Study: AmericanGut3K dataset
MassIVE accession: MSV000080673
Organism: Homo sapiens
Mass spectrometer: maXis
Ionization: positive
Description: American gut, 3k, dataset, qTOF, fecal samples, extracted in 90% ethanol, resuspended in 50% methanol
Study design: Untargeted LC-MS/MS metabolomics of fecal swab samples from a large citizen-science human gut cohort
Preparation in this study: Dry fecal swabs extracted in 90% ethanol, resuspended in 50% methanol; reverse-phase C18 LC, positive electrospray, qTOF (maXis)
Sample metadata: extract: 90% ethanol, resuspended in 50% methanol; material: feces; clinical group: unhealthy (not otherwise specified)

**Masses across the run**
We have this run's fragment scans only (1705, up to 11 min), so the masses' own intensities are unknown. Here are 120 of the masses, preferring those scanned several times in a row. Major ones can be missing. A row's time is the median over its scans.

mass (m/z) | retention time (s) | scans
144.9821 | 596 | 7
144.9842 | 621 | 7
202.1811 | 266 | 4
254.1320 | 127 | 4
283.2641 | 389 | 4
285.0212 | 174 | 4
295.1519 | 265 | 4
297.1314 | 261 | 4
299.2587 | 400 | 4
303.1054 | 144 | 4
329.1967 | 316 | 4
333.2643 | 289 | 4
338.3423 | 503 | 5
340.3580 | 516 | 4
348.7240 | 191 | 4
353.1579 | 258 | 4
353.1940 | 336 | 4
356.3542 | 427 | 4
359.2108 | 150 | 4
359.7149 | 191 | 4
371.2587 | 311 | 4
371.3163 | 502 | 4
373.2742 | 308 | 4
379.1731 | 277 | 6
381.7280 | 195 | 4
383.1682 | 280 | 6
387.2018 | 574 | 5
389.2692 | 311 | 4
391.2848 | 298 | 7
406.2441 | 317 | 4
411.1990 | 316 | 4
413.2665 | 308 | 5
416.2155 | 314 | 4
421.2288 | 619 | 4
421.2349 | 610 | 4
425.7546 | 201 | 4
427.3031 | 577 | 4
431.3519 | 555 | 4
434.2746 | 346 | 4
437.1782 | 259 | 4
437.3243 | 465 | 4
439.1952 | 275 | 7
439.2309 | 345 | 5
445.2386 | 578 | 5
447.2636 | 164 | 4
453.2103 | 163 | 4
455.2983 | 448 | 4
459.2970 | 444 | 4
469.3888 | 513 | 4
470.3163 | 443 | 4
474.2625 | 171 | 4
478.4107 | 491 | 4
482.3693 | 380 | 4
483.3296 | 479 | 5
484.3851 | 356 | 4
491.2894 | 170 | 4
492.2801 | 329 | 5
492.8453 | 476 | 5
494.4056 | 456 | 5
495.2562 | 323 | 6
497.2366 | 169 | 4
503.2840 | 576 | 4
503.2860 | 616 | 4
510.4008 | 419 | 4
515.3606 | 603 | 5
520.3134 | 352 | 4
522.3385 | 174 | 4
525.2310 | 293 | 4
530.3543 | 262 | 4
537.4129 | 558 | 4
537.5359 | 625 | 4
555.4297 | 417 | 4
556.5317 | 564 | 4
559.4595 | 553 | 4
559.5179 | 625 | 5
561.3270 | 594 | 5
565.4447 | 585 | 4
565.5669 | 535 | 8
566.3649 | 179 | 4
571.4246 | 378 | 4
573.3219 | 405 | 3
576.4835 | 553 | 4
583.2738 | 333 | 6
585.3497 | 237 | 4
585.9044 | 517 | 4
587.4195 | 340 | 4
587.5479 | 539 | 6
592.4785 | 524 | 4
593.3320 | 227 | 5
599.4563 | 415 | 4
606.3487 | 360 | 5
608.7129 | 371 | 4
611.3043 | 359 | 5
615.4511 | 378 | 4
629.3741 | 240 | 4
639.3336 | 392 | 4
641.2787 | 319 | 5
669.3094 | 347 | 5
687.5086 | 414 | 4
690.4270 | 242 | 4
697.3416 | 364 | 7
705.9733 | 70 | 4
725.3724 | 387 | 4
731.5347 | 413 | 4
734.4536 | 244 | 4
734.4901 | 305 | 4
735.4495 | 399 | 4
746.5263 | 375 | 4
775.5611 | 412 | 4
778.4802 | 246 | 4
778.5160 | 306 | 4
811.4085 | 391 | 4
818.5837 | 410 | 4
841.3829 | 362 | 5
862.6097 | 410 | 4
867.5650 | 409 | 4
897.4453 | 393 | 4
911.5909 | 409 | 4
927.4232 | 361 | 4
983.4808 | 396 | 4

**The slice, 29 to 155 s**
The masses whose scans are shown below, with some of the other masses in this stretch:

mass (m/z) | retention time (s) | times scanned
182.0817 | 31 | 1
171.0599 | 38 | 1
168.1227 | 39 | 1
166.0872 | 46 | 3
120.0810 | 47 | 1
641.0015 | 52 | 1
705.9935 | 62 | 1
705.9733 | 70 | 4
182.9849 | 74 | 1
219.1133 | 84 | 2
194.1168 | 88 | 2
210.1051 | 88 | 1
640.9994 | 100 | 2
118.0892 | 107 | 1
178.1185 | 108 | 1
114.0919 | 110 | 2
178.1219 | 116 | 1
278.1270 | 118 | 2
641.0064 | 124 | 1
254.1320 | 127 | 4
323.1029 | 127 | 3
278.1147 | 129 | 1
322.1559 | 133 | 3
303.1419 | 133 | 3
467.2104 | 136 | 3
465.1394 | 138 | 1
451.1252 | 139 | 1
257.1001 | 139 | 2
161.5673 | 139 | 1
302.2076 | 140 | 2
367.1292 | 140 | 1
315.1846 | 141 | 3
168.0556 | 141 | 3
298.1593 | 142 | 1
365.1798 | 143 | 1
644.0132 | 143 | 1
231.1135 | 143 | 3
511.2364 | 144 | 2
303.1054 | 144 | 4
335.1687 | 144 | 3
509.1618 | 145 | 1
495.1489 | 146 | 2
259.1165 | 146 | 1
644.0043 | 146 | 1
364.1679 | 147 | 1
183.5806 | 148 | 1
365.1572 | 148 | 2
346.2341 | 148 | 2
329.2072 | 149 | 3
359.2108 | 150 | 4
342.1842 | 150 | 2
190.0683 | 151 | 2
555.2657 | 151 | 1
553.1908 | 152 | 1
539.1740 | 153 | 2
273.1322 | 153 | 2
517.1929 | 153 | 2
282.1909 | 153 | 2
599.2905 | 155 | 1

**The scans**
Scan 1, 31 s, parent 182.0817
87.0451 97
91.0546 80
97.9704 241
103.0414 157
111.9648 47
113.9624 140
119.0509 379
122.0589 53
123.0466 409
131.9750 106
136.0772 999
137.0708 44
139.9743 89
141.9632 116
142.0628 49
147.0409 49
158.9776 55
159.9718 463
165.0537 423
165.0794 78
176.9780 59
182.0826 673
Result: Losses from the precursor: CH2O2 to 136.0772. By mass alone: 91.0546 C7H7+. No confident formula. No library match.

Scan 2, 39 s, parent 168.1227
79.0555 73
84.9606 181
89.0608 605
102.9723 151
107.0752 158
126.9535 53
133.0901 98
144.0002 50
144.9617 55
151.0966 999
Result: [M+NH4]+ of C6H14O4, probably Triethylene glycol, OCCOCCOCCO.

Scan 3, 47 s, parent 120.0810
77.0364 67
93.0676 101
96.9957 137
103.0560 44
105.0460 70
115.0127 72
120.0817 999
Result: Ion formula probably C8H10N+.

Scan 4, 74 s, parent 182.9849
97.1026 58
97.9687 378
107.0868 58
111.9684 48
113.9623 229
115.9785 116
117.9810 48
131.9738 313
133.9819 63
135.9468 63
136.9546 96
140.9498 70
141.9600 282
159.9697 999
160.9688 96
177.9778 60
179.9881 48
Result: Reads as inorganic or metal-containing ion. Estimated probability 0.80.

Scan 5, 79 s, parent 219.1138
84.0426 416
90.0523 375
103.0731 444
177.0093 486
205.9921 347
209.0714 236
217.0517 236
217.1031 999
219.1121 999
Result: Ion formula probably C12H15N2O2+. A better scan would help confirm this.

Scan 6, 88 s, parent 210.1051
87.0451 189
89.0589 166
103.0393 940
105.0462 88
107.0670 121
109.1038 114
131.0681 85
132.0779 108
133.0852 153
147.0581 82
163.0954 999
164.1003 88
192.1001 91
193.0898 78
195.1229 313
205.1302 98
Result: No confident formula. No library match.

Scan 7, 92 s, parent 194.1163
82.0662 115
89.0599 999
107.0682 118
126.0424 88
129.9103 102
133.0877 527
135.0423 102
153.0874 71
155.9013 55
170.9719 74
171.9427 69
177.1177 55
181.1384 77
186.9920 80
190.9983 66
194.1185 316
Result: Ion formula probably C11H16NO2+. Estimated probability 0.57.

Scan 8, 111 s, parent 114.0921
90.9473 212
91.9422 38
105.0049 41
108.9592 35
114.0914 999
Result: Ion formula probably C6H12NO+. A better scan would help confirm this.

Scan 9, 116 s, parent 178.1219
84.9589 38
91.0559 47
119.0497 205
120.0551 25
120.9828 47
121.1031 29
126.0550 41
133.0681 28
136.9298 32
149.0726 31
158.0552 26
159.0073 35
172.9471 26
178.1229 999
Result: Ion formula probably C11H16NO+.

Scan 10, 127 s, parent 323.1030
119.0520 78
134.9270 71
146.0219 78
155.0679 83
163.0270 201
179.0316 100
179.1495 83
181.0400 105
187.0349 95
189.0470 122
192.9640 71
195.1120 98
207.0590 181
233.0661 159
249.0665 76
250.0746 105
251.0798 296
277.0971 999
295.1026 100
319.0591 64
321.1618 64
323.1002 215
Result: Ion formula probably C18H15N2O4+. Estimated probability 0.60.
Assigned peaks:
323.1002 C18H15N2O4+ precursor
277.0971 C17H13N2O2+ (CH2O2 lost)
251.0798 C15H11N2O2+ (C3H4O2 lost)
250.0746 C15H10N2O2+•
249.0665 C15H9N2O2+ (C3H6O2 lost)
163.0270 C8H5NO3+•

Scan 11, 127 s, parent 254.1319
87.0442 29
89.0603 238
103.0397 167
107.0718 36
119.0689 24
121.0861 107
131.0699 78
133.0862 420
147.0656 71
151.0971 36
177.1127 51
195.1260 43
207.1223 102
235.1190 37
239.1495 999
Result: No confident formula. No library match.

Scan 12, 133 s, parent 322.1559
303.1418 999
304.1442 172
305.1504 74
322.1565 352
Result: Ion formula probably C19H20N3O2+. A better scan would help confirm this.

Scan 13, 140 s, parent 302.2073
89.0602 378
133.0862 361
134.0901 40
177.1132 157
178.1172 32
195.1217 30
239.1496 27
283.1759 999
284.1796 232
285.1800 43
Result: Reads as magnesium adduct ion (MgC16H31O2Na+). Estimated probability 0.53.

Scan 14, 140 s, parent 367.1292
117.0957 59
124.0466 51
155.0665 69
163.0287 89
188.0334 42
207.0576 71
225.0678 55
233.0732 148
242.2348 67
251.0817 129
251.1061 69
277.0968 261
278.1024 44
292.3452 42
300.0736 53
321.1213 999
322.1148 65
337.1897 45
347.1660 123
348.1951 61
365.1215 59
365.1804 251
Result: Ion formula probably C20H19N2O5+. Estimated probability 0.59.
Assigned peaks:
321.1213 C19H17N2O3+ (CH2O2 lost)
277.0968 C17H13N2O2+ (C3H6O3 lost)
251.1061 C17H15O2+ (C3H4N2O3 lost)
251.0817 C15H11N2O2+ (C5H8O3 lost)
188.0334 C10H6NO3+ (C10H13NO2 lost)

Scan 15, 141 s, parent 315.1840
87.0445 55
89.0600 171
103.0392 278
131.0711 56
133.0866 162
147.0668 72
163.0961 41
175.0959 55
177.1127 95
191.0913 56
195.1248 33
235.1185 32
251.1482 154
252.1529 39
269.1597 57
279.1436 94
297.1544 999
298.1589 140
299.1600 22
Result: Reads as magnesium adduct ion (MgC15H31O3S+). Estimated probability 0.50.

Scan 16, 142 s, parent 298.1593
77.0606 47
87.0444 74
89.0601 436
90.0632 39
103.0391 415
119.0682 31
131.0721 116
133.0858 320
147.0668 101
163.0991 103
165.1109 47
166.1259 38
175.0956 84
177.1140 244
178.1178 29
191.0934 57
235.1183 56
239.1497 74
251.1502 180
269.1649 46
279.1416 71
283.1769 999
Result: By mass alone: 103.0391 C4H7O3+, 89.0601 C4H9O2+, 87.0444 C4H7O2+. Often a marker: 89.0601 (polyethylene glycol unit); isomers are possible. No confident formula. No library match.

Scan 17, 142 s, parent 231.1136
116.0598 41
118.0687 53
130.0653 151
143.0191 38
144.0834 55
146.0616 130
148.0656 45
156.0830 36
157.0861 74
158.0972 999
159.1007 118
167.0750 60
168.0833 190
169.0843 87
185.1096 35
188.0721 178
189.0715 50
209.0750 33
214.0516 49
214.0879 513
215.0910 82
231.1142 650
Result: By mass alone: 130.0653 C9H8N+. Often a marker: 130.0653 (indole methylene); isomers are possible. No confident formula. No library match.

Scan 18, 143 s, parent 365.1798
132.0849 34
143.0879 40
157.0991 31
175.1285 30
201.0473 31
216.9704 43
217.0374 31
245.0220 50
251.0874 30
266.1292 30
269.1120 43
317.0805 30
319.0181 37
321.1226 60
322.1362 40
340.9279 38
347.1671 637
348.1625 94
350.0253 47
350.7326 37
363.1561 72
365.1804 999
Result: Ion formula probably C15H26N4NaO5+. Another ion of the same compound would help confirm this. Estimated probability 0.69.
Assigned peaks:
365.1804 C15H26N4NaO5+ precursor
347.1671 C15H24N4NaO4+ (H2O lost)
322.1362 C13H21N3NaO5+ (C2H5N lost)
251.0874 C11H16NaO5+ (C4H10N4 lost)
201.0473 C5H10N2NaO5+ (C10H16N2 lost)

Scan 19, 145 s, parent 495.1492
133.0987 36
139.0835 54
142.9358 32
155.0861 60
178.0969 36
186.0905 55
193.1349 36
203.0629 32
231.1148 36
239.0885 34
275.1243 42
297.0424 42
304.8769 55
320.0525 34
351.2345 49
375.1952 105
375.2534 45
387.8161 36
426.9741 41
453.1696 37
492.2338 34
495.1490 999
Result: By mass alone: 155.0861 C12H11+. No confident formula. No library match.

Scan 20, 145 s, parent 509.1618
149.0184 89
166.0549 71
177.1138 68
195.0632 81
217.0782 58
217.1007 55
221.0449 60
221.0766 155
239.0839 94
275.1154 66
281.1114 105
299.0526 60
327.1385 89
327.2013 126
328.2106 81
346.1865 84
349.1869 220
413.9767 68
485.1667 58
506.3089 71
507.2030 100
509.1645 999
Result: Ion formula probably C22H30NaO12+. A better scan would help confirm this.

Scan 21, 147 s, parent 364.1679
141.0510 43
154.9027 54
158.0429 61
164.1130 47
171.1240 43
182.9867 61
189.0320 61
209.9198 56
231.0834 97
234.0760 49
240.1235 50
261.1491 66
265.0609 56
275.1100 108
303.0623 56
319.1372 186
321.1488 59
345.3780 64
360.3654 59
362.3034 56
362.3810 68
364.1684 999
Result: Ion formula probably C21H22N3O3+. A better scan would help confirm this.

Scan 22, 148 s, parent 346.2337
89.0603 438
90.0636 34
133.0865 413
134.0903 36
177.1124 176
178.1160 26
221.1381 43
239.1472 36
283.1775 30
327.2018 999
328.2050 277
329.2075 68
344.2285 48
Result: Tentatively heptaethylene glycol, OCCOCCOCCOCCOCCOCCOCCO (C14H30O8, [M+NH4]+). What was isolated is the M+2 isotope of that ion. Estimated probability 0.50.

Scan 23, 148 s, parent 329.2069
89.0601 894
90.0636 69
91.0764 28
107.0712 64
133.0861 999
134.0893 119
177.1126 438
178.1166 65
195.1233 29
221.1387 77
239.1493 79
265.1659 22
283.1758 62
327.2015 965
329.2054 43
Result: By mass alone: 89.0601 C4H9O2+. Often a marker: 89.0601 (polyethylene glycol unit); isomers are possible. No confident formula. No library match.

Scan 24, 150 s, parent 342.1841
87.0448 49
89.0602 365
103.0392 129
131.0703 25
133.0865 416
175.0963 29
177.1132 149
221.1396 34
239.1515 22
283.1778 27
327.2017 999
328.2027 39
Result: Reads as magnesium adduct ion (MgC18H28N3S+). Estimated probability 0.64.

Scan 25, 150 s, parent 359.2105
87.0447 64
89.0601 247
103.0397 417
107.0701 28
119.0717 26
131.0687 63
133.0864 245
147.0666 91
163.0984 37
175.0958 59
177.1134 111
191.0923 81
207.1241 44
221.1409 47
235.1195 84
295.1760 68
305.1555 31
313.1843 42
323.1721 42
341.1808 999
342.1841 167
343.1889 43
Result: Reads as magnesium adduct ion (MgC17H35O4S+). Estimated probability 0.81.

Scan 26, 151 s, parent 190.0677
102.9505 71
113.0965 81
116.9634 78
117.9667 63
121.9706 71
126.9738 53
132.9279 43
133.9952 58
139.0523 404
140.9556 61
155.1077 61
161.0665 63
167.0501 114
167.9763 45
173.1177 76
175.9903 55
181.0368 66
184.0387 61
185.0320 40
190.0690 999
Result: By mass alone: 113.0965 C7H13O+. No confident formula. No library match.

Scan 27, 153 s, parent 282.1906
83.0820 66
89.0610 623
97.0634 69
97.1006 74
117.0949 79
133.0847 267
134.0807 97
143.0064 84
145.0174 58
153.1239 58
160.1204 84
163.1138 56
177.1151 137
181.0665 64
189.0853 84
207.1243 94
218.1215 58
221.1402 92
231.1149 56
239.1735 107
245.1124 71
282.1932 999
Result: By mass alone: 134.0807 C5H12NO3+. No confident formula. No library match.

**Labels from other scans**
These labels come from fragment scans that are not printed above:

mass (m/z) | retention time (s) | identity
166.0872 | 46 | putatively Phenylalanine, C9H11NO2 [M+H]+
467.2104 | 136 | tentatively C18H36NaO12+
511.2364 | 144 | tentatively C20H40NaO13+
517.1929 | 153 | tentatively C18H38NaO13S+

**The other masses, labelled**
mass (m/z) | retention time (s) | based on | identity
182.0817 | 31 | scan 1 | unknown
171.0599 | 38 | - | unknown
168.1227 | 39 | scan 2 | likely Triethylene glycol, C6H14O4 [M+NH4]+, usually a lab contaminant
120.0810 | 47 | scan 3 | tentatively C8H10N+
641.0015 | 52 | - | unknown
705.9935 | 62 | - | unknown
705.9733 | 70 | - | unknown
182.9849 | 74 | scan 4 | probably an inorganic or metal-containing ion
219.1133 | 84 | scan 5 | tentatively C12H15N2O2+
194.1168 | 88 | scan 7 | tentatively C11H16NO2+
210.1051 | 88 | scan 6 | unknown
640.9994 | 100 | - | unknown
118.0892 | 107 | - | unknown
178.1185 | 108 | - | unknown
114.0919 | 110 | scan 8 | tentatively C6H12NO+
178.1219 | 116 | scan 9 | tentatively C11H16NO+
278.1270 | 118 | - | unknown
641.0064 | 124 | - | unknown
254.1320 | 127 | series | likely a PEG-type polymer or detergent, in a series with steps of C2H4O
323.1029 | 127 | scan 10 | tentatively C18H15N2O4+
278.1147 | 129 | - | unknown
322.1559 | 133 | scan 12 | tentatively C19H20N3O2+
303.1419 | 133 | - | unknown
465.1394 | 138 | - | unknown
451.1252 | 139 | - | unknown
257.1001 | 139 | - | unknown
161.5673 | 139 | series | likely a PEG-type polymer or detergent, in a series with steps of C2H4O
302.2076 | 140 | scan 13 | probably a magnesium adduct ion
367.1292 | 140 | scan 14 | tentatively C20H19N2O5+
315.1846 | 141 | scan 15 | probably a magnesium adduct ion, in a PEG-type series, so probably a contaminant
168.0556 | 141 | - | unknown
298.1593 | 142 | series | likely a PEG-type polymer or detergent, in a series with steps of C2H4O
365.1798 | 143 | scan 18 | tentatively C15H26N4NaO5+
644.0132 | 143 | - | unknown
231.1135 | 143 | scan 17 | unknown
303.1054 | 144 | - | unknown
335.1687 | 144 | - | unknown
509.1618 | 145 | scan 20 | tentatively C22H30NaO12+
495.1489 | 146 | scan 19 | unknown
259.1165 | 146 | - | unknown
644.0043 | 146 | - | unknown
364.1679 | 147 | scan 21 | tentatively C21H22N3O3+
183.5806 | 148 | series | likely a PEG-type polymer or detergent, in a series with steps of C2H4O
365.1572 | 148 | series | likely a PEG-type polymer or detergent, in a series with steps of C2H4O
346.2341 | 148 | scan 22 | perhaps an isotope peak of C14H34NO8+
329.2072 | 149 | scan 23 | unknown
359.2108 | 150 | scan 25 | probably a magnesium adduct ion, in a PEG-type series, so probably a contaminant
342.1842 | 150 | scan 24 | probably a magnesium adduct ion, in a PEG-type series, so probably a contaminant
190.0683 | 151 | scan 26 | unknown
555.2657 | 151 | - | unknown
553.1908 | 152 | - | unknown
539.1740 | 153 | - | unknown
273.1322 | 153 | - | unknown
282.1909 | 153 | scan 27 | unknown
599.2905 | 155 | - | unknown